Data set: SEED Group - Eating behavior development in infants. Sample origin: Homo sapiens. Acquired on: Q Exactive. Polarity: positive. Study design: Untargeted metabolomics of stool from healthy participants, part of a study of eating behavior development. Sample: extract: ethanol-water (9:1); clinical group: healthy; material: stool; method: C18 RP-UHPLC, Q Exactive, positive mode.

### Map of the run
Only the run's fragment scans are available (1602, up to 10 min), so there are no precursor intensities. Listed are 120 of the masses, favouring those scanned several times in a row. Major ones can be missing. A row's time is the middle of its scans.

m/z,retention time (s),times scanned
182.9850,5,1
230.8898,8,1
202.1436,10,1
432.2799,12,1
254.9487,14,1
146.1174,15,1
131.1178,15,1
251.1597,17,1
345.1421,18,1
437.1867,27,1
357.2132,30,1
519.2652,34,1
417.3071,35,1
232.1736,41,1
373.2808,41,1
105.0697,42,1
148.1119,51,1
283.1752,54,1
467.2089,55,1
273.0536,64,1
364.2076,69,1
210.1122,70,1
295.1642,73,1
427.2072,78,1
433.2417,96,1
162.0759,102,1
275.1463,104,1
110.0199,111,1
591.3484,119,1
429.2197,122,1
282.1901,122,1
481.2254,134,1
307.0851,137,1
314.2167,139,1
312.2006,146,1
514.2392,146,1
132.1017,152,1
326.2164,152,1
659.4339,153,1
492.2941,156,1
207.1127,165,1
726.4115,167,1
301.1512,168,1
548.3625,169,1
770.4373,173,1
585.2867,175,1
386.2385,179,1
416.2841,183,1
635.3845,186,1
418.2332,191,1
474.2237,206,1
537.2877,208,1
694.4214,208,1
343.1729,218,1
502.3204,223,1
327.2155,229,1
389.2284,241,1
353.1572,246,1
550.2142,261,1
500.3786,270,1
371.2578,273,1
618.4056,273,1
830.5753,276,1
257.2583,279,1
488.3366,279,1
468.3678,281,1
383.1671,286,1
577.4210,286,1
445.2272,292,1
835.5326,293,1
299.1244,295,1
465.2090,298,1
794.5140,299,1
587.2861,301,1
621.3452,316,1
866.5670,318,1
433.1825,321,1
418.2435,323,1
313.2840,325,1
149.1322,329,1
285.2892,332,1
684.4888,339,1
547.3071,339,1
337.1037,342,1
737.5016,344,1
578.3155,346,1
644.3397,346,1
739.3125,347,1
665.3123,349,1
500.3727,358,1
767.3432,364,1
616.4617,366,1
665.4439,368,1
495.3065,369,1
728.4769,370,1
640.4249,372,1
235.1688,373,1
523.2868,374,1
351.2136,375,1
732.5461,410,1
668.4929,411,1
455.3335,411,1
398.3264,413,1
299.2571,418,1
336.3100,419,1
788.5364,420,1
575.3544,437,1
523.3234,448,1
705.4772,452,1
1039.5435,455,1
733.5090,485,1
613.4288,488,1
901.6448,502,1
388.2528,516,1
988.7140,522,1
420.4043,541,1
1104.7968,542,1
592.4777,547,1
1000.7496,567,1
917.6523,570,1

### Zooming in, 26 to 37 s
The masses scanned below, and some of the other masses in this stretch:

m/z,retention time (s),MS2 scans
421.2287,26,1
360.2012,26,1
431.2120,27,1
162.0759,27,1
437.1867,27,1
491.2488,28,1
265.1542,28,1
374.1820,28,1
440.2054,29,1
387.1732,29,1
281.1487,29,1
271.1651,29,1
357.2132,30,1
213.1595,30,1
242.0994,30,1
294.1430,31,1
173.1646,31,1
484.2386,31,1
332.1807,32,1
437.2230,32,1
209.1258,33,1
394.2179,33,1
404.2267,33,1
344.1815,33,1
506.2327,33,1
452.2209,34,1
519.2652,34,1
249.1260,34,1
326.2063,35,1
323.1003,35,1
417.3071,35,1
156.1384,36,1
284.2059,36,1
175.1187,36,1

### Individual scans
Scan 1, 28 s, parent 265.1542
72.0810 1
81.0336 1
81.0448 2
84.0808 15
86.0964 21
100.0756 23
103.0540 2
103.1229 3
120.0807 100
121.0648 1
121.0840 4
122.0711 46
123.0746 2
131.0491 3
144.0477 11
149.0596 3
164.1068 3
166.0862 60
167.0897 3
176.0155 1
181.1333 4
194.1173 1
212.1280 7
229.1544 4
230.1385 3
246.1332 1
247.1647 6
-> Ion C14H21N2O3+, likely [M+H]+ of C14H20N2O3; structure open. Likely class: Carboxylic acids and derivatives.
Structure candidates for C14H20N2O3 [M+H]+, most likely first:
  2-[(4-amino-2-methylbutanoyl)amino]-3-phenylpropanoic acid, CC(CCN)C(=O)NC(Cc1ccccc1)C(=O)O (0.06)
  2-(5-aminopentanoylamino)-3-phenylpropanoic acid, NCCCCC(=O)NC(Cc1ccccc1)C(=O)O (0.05)
  something else (0.89)
Peak formulas, by exact mass:
  m/z 212.1280 C11H18NO3+ loss of C3H3N
  m/z 181.1333 C10H17N2O+ loss of C4H4O2
  m/z 166.0862 C9H12NO2+ loss of C5H9NO
  m/z 120.0807 C8H10N+ loss of C6H11NO3
  m/z 100.0756 C5H10NO+ loss of C9H11NO2
  m/z 86.0964 C5H12N+ loss of C9H9NO3
  m/z 84.0808 C5H10N+ loss of C9H11NO3

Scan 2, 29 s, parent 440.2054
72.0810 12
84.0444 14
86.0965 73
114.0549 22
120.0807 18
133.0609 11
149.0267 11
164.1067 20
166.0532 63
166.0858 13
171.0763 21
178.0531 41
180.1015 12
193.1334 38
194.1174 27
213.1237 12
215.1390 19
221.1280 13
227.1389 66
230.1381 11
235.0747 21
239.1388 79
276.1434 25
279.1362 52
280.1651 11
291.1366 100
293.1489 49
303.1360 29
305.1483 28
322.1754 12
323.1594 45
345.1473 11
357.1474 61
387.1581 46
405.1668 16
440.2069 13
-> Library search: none. No confident formula. Fragments with one fitting formula: 171.0763 C7H11N2O3+, 164.1067 C10H14NO+, 120.0807 C8H10N+, 114.0549 C5H8NO2+, 86.0965 C5H12N+, 84.0444 C4H6NO+, 72.0810 C4H10N+. Often a marker: 120.0807 (phenylalanine immonium), 86.0965 (leucine or isoleucine immonium); isomers are possible.

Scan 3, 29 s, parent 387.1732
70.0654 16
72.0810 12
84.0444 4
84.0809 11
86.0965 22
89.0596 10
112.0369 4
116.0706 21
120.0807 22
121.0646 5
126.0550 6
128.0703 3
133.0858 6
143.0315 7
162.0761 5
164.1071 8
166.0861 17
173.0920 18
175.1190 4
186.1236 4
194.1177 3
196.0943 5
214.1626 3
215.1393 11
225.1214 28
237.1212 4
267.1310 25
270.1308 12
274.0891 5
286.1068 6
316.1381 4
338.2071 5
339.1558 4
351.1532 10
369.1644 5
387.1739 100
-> Ion C15H28N2NaO8+, likely [M+Na]+ of C15H28N2O8; structure open. Another ion of the same compound would help confirm this.
Peak formulas, by exact mass:
  m/z 387.1739 precursor
  m/z 369.1644 C15H26N2NaO7+ loss of H2O
  m/z 316.1381 C14H22NO7+
  m/z 274.0891 C9H17NNaO7+ loss of C6H11NO
  m/z 270.1308 C11H21NNaO5+ loss of C4H7NO3
  m/z 267.1310 C11H20N2NaO4+ loss of C4H8O4
  m/z 237.1212 C10H18N2NaO3+ loss of C5H10O5
  m/z 225.1214 C9H18N2NaO3+ loss of C6H10O5
  m/z 215.1393 C10H19N2O3+ loss of C5H9NaO5
  m/z 196.0943 C8H15NNaO3+ loss of C7H13NO5
  m/z 194.1177 C11H16NO2+
  m/z 173.0920 C7H13N2O3+
  m/z 166.0861 C9H12NO2+
  m/z 164.1071 C10H14NO+
  m/z 162.0761 C6H12NO4+
  m/z 143.0315 C4H8NaO4+
  m/z 128.0703 C6H10NO2+
  m/z 126.0550 C6H8NO2+
  m/z 121.0646 C8H9O+
  m/z 120.0807 C8H10N+
  m/z 116.0706 C5H10NO2+
  m/z 112.0369 C3H7NNaO2+
  m/z 89.0596 C4H9O2+
  m/z 86.0965 C5H12N+
  m/z 84.0809 C5H10N+
  m/z 84.0444 C4H6NO+
  m/z 72.0810 C4H10N+
  m/z 70.0654 C4H8N+

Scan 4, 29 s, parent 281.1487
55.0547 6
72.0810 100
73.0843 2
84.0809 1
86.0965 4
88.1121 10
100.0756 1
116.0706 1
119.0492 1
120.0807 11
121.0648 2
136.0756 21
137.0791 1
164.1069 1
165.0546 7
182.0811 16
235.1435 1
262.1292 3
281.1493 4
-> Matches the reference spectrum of Val-Tyr. Formula C14H20N2O4, ion [M+H]+, structure O=C(NC(Cc1ccc(O)cc1)C(=O)O)C(N)C(C)C. Compound class: Carboxylic acids and derivatives.
Peak formulas, by exact mass:
  m/z 281.1493 precursor
  m/z 182.0811 C9H12NO3+ (*NC(Cc1ccc(O)cc1)C(=O)O)
  m/z 165.0546 C9H9O3+ (*C(Cc1ccc(O)cc1)C(=O)O)
  m/z 136.0756 C8H10NO+ tyrosine immonium
  m/z 72.0810 C4H10N+ valine immonium
  m/z 55.0547 C4H7+

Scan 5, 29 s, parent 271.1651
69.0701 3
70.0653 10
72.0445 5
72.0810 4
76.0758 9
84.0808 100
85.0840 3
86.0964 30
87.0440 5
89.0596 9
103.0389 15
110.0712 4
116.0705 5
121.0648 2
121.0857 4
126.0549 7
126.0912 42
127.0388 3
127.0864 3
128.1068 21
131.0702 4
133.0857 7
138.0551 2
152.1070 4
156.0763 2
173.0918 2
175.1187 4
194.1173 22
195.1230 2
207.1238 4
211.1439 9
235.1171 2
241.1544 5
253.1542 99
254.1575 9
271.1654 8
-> The ion is C13H23N2O4+.
Peak formulas, by exact mass:
  m/z 271.1654 precursor
  m/z 253.1542 C13H21N2O3+ loss of H2O
  m/z 241.1544 C12H21N2O3+ loss of CH2O
  m/z 211.1439 C11H19N2O2+ loss of C2H4O2
  m/z 194.1173 C11H16NO2+ loss of C2H7NO2
  m/z 128.1068 C7H14NO+ loss of C6H9NO3
  m/z 126.0912 C7H12NO+ loss of C6H11NO3
  m/z 126.0549 C6H8NO2+ loss of C7H15NO2
  m/z 121.0857 C5H13O3+ loss of C8H10N2O
  m/z 116.0705 C5H10NO2+ loss of C8H13NO2
  m/z 103.0389 C4H7O3+ loss of C9H16N2O
  m/z 89.0596 C4H9O2+ loss of C9H14N2O2
  m/z 87.0440 C4H7O2+ loss of C9H16N2O2
  m/z 86.0964 C5H12N+ loss of C8H11NO4
  m/z 84.0808 C5H10N+ loss of C8H13NO4
  m/z 76.0758 C3H10NO+ loss of C10H13NO3
  m/z 72.0445 C3H6NO+ loss of C10H17NO3
  m/z 70.0653 C4H8N+

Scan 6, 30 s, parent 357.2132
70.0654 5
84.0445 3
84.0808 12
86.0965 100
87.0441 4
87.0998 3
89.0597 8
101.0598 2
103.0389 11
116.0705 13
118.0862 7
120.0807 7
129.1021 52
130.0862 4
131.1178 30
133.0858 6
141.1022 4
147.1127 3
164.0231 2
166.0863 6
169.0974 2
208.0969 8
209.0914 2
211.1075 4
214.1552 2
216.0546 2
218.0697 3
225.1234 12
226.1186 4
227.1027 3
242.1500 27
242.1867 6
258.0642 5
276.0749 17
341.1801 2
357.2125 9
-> [M+H]+ of C16H28N4O5; a weak lead is Ile-Gln-Pro, CCC(C)C(N)C(=O)NC(CCC(N)=O)C(=O)N1CCCC1C(=O)O or something close to it. Likely class: Carboxylic acids and derivatives.
Peak formulas, by exact mass:
  m/z 357.2125 precursor
  m/z 242.1867 C12H24N3O2+ loss of C4H5NO3
  m/z 242.1500 C11H20N3O3+ loss of C5H9NO2
  m/z 225.1234 C11H17N2O3+ loss of C5H12N2O2
  m/z 211.1075 C10H15N2O3+ loss of C6H14N2O2
  m/z 208.0969 C11H14NO3+ loss of C5H15N3O2
  m/z 166.0863 C9H12NO2+ loss of C7H17N3O3
  m/z 131.1178 C6H15N2O+
  m/z 129.1021 C6H13N2O+
  m/z 120.0807 C8H10N+
  m/z 118.0862 C5H12NO2+
  m/z 116.0705 C5H10NO2+
  m/z 103.0389 C4H7O3+
  m/z 89.0597 C4H9O2+
  m/z 86.0965 C5H12N+
  m/z 84.0808 C5H10N+
  m/z 70.0654 C4H8N+

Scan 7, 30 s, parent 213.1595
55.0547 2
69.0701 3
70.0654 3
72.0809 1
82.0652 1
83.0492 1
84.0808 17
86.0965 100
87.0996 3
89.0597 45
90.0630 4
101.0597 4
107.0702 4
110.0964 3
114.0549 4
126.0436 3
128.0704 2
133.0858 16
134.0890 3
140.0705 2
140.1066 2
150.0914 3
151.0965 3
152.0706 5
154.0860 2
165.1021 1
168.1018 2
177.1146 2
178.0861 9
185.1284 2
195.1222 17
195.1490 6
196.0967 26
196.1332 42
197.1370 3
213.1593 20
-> The ion is C11H21N2O2+.
Peak formulas, by exact mass:
  m/z 213.1593 precursor
  m/z 196.1332 C11H18NO2+ loss of NH3
  m/z 195.1490 C11H19N2O+ loss of H2O
  m/z 86.0965 C5H12N+ loss of C6H9NO2
  m/z 84.0808 C5H10N+ loss of C6H11NO2

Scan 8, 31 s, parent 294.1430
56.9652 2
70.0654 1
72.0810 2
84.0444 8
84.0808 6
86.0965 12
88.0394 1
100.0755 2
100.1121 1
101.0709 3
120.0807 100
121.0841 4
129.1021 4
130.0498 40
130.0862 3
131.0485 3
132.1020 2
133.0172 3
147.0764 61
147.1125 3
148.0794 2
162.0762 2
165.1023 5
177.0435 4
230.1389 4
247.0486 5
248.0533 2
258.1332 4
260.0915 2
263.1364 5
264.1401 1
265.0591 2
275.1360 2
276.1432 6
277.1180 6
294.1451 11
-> C14H19N3O4, [M+H]+: Phe-Gln or an isomer (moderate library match). NC(=O)CCC(NC(=O)C(N)Cc1ccccc1)C(=O)O. Belongs to Organic acids and derivatives / Carboxylic acids and derivatives.
Peak formulas, by exact mass:
  m/z 294.1451 precursor
  m/z 277.1180 C14H17N2O4+ loss of NH3
  m/z 165.1023 C9H13N2O+ loss of C5H7NO3
  m/z 147.1125 C6H15N2O2+ loss of C8H5NO2
  m/z 147.0764 C5H11N2O3+ loss of C9H9NO
  m/z 131.0485 C9H7O+ loss of C5H13N3O3
  m/z 130.0862 C6H12NO2+ loss of C8H8N2O2
  m/z 130.0498 C5H8NO3+ loss of C9H12N2O
  m/z 129.1021 C6H13N2O+ loss of C8H7NO3
  m/z 120.0807 C8H10N+ loss of C6H10N2O4
  m/z 101.0709 C4H9N2O+ loss of C10H11NO3
  m/z 86.0965 C5H12N+
  m/z 84.0808 C5H10N+
  m/z 84.0444 C4H6NO+

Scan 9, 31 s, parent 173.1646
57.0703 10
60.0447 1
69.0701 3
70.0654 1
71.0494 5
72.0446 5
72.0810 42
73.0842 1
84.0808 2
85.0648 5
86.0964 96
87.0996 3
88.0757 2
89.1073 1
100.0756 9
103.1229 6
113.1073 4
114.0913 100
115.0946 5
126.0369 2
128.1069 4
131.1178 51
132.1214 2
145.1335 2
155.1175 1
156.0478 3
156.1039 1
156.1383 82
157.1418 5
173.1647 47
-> Ion C9H21N2O+, likely [M+H]+ of C9H20N2O; structure open.
Structure candidates for C9H20N2O [M+H]+, most likely first:
  N-(5-aminopentyl)butanamide, CCCC(=O)NCCCCCN (in silico) (0.10)
  N-(5-aminopentyl)-2-methylpropanamide, CC(C)C(=O)NCCCCCN (0.09)
  something else (0.81)
Peak formulas, by exact mass:
  m/z 173.1647 precursor
  m/z 156.1383 C9H18NO+ loss of NH3
  m/z 131.1178 C6H15N2O+ loss of C3H6
  m/z 114.0913 C6H12NO+ loss of C3H9N
  m/z 113.1073 C6H13N2+ loss of C3H8O
  m/z 103.1229 C5H15N2+ loss of C4H6O
  m/z 100.0756 C5H10NO+ loss of C4H11N
  m/z 86.0964 C5H12N+ loss of C4H9NO
  m/z 85.0648 C5H9O+ loss of C4H12N2
  m/z 72.0810 C4H10N+ loss of C5H11NO
  m/z 72.0446 C3H6NO+ loss of C6H15N
  m/z 71.0494 C4H7O+ loss of C5H14N2
  m/z 57.0703 C4H9+ loss of C5H12N2O

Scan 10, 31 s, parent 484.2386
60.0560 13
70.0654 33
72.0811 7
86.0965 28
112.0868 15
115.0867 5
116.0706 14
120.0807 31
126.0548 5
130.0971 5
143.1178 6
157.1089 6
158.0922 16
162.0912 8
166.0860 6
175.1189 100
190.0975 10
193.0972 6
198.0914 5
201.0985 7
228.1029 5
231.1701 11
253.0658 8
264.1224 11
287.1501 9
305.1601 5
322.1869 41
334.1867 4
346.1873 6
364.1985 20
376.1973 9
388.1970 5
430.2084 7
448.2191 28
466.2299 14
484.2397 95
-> Ion C21H34N5O8+, likely [M+H]+ of C21H33N5O8; structure open. Likely class: Carboxylic acids and derivatives.
Peak formulas, by exact mass:
  m/z 484.2397 precursor
  m/z 466.2299 C21H32N5O7+ loss of H2O
  m/z 448.2191 C21H30N5O6+ loss of 2 H2O
  m/z 430.2084 C21H28N5O5+ loss of 3 H2O
  m/z 364.1985 C17H26N5O4+ loss of C4H8O4
  m/z 322.1869 C15H24N5O3+ loss of C6H10O5
  m/z 287.1501 C15H19N4O2+ loss of C6H15NO6
  m/z 264.1224 C14H18NO4+
  m/z 253.0658 C7H13N2O8+
  m/z 231.1701 C11H23N2O3+
  m/z 201.0985 C7H13N4O3+
  m/z 198.0914 C13H12NO+
  m/z 193.0972 C10H13N2O2+
  m/z 190.0975 C10H12N3O+
  m/z 175.1189 C6H15N4O2+
  m/z 166.0860 C9H12NO2+
  m/z 162.0912 C10H12NO+
  m/z 158.0922 C6H12N3O2+
  m/z 157.1089 C6H13N4O+
  m/z 143.1178 C7H15N2O+
  m/z 130.0971 C5H12N3O+
  m/z 126.0548 C6H8NO2+
  m/z 120.0807 C8H10N+
  m/z 116.0706 C5H10NO2+
  m/z 115.0867 C5H11N2O+
  m/z 112.0868 C5H10N3+
  m/z 86.0965 C5H12N+
  m/z 72.0811 C4H10N+
  m/z 70.0654 C4H8N+

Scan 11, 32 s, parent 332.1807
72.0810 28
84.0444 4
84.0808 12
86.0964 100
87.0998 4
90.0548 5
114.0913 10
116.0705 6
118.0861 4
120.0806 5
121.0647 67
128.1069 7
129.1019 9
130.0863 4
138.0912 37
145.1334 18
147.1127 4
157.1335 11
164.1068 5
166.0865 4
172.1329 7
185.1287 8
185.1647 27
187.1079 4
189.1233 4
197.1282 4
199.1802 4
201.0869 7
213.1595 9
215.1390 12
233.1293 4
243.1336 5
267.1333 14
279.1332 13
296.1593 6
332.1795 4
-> Ion C14H26N3O6+, likely [M+H]+ of C14H25N3O6; structure open.
Peak formulas, by exact mass:
  m/z 332.1795 precursor
  m/z 296.1593 C14H22N3O4+ loss of 2 H2O
  m/z 279.1332 C14H19N2O4+ loss of 2 H2O + NH3
  m/z 267.1333 C13H19N2O4+
  m/z 243.1336 C11H19N2O4+ loss of C3H7NO2
  m/z 215.1390 C10H19N2O3+ loss of C4H7NO3
  m/z 213.1595 C11H21N2O2+ loss of C3H5NO4
  m/z 201.0869 C8H13N2O4+ loss of C6H13NO2
  m/z 199.1802 C11H23N2O+ loss of C3H3NO5
  m/z 197.1282 C10H17N2O2+ loss of C4H9NO4
  m/z 185.1647 C10H21N2O+ loss of C4H5NO5
  m/z 185.1287 C9H17N2O2+ loss of C5H9NO4
  m/z 172.1329 C9H18NO2+ loss of C5H8N2O4
  m/z 166.0865 C9H12NO2+ loss of C5H14N2O4
  m/z 164.1068 C10H14NO+ loss of C4H12N2O5
  m/z 157.1335 C8H17N2O+ loss of C6H9NO5
  m/z 145.1334 C7H17N2O+ loss of C7H9NO5
  m/z 138.0912 C8H12NO+ loss of C6H14N2O5
  m/z 129.1019 C6H13N2O+
  m/z 128.1069 C7H14NO+
  m/z 121.0647 C8H9O+
  m/z 120.0806 C8H10N+
  m/z 118.0861 C5H12NO2+
  m/z 116.0705 C5H10NO2+
  m/z 114.0913 C6H12NO+
  m/z 90.0548 C3H8NO2+
  m/z 86.0964 C5H12N+
  m/z 84.0808 C5H10N+
  m/z 84.0444 C4H6NO+
  m/z 72.0810 C4H10N+

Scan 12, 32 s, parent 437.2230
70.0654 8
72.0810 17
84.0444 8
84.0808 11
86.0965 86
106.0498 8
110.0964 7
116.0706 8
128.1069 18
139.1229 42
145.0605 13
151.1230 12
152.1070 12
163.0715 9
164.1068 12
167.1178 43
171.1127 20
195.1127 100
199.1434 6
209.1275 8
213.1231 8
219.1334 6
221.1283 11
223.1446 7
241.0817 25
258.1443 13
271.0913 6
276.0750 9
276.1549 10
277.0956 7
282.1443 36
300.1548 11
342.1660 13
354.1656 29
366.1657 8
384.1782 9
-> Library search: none. No confident formula. Fragments with one fitting formula: 171.1127 C8H15N2O2+, 167.1178 C9H15N2O+, 164.1068 C10H14NO+, 152.1070 C9H14NO+, 151.1230 C9H15N2+, 145.0605 C5H9N2O3+, 139.1229 C8H15N2+, 128.1069 C7H14NO+, 116.0706 C5H10NO2+, 110.0964 C7H12N+, 106.0498 C3H8NO3+, 86.0965 C5H12N+, 84.0808 C5H10N+, 84.0444 C4H6NO+, 72.0810 C4H10N+, 70.0654 C4H8N+. Often a marker: 86.0965 (leucine or isoleucine immonium); isomers are possible.

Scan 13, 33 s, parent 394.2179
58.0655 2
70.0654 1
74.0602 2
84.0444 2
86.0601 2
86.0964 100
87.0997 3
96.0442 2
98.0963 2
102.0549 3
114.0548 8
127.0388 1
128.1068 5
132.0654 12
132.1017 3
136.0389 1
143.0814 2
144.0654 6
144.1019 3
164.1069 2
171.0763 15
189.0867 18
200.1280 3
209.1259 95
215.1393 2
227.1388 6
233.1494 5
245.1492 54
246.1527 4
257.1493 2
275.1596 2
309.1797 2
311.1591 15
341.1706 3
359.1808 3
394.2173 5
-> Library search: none. Ranked ion formulas (unconfirmed): C16H32N3O8+ 0.47. Fragments with one fitting formula: 171.0763 C7H11N2O3+, 144.0654 C6H10NO3+, 132.0654 C5H10NO3+, 128.1068 C7H14NO+, 114.0548 C5H8NO2+, 86.0964 C5H12N+. Often a marker: 86.0964 (leucine or isoleucine immonium); isomers are possible.

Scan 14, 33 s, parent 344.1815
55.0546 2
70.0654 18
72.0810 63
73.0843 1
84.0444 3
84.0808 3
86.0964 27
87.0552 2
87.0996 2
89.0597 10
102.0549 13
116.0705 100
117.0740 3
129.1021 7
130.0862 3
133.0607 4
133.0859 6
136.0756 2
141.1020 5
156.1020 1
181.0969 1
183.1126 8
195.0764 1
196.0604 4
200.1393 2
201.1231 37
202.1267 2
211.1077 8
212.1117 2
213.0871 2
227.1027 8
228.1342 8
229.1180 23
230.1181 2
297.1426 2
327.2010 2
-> Ion C15H26N3O6+, likely [M+H]+ of C15H25N3O6; structure open. Likely class: Carboxylic acids and derivatives.
Structure candidates for C15H25N3O6 [M+H]+, most likely first:
  Val-Glu-Pro, CC(C)C(N)C(=O)NC(CCC(=O)O)C(=O)N1CCCC1C(=O)O (0.38)
  Glu-Val-Pro, CC(C)C(NC(=O)C(N)CCC(=O)O)C(=O)N1CCCC1C(=O)O (0.11)
  something else (0.51)
Peak formulas, by exact mass:
  m/z 229.1180 C10H17N2O4+ loss of C5H9NO2
  m/z 228.1342 C10H18N3O3+ loss of C5H8O3
  m/z 227.1027 C10H15N2O4+ loss of C5H11NO2
  m/z 211.1077 C10H15N2O3+ loss of C5H11NO3
  m/z 201.1231 C9H17N2O3+ loss of C6H9NO3
  m/z 196.0604 C9H10NO4+ loss of C6H16N2O2
  m/z 183.1126 C9H15N2O2+ loss of C6H11NO4
  m/z 141.1020 C7H13N2O+
  m/z 129.1021 C6H13N2O+
  m/z 116.0705 C5H10NO2+
  m/z 102.0549 C4H8NO2+
  m/z 89.0597 C4H9O2+
  m/z 86.0964 C5H12N+
  m/z 72.0810 C4H10N+
  m/z 70.0654 C4H8N+

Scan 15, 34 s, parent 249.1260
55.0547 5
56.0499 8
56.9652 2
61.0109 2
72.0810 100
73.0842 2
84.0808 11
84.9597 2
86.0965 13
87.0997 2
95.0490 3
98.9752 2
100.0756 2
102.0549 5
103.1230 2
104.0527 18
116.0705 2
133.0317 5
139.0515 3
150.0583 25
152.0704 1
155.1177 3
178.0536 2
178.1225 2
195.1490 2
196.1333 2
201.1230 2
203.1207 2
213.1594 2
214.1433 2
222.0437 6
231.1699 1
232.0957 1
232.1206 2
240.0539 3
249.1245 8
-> [M+H]+ of C10H20N2O3S; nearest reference O=C(NC(CCSC)C(=O)O)C(N)C(C)C, or a close isomer. (Carboxylic acids and derivatives).
Peak formulas, by exact mass:
  m/z 249.1245 precursor
  m/z 203.1207 C9H19N2OS+ loss of CH2O2
  m/z 201.1230 C9H17N2O3+ loss of CH4S
  m/z 155.1177 C8H15N2O+ loss of C2H6O2S
  m/z 150.0583 C5H12NO2S+ loss of C5H9NO
  m/z 133.0317 C5H9O2S+ loss of C5H12N2O
  m/z 104.0527 C4H10NS+ loss of C6H11NO3
  m/z 102.0549 C4H8NO2+ loss of C6H13NOS
  m/z 86.0965 C5H12N+ loss of C5H9NO3S
  m/z 84.0808 C5H10N+ loss of C5H11NO3S
  m/z 72.0810 C4H10N+ loss of C6H11NO3S
  m/z 56.0499 C3H6N+ loss of C7H15NO3S
  m/z 55.0547 C4H7+ loss of C6H14N2O3S

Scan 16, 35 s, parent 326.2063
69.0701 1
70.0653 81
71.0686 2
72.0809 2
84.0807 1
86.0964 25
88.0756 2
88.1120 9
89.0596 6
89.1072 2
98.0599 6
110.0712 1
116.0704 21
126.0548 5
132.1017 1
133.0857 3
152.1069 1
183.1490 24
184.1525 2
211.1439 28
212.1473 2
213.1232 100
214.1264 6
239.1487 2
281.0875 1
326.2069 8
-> [M+H]+ of C16H27N3O4; a weak lead is Ile-Pro-Pro, CCC(C)C(N)C(=O)N1CCCC1C(=O)N1CCCC1C(=O)O or something close to it. Likely class: Polypeptides.
Peak formulas, by exact mass:
  m/z 326.2069 precursor
  m/z 213.1232 C10H17N2O3+ loss of C6H11NO
  m/z 211.1439 C11H19N2O2+ loss of C5H9NO2
  m/z 183.1490 C10H19N2O+ loss of C6H9NO3
  m/z 126.0548 C6H8NO2+
  m/z 116.0704 C5H10NO2+
  m/z 98.0599 C5H8NO+
  m/z 88.1120 C5H14N+
  m/z 86.0964 C5H12N+
  m/z 70.0653 C4H8N+

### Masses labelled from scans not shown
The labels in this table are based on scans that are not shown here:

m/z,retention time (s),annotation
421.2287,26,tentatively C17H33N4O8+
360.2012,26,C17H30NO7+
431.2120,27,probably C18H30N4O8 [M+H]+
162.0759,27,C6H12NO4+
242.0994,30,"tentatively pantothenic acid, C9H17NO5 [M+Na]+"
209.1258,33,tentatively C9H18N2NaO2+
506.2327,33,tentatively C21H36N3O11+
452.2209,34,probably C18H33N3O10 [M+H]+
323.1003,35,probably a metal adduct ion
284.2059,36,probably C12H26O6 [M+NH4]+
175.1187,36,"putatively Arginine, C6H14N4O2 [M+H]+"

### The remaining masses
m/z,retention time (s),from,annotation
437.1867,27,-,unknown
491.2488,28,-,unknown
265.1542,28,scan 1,probably C14H20N2O3 [M+H]+
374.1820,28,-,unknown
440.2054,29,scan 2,unknown
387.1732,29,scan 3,probably C15H28N2O8 [M+Na]+
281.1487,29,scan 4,"putatively Val-Tyr, C14H20N2O4 [M+H]+"
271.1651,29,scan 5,C13H23N2O4+
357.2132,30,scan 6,"tentatively Ile-Gln-Pro or an isomer, C16H28N4O5 [M+H]+"
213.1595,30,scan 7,C11H21N2O2+
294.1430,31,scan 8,"tentatively Phe-Gln or an isomer, C14H19N3O4 [M+H]+"
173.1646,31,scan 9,probably C9H20N2O [M+H]+
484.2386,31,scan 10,probably C21H33N5O8 [M+H]+
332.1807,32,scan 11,probably C14H25N3O6 [M+H]+
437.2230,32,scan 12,unknown
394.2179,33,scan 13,unknown
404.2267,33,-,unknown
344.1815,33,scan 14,probably C15H25N3O6 [M+H]+
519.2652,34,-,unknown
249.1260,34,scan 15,"tentatively CSCCC(NC(=O)C(N)C(C)C)C(=O)O or an isomer, C10H20N2O3S [M+H]+"
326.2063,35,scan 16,"tentatively Ile-Pro-Pro or an isomer, C16H27N3O4 [M+H]+"
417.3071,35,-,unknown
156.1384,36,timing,probably [M+H-NH3]+ of the molecule that gives 173.1646 (C9H20N2O)

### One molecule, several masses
- At 31 s, 2 masses probably come from one molecule, C9H20N2O: 173.1646 [M+H]+ and 156.1384 [M+H-NH3]+.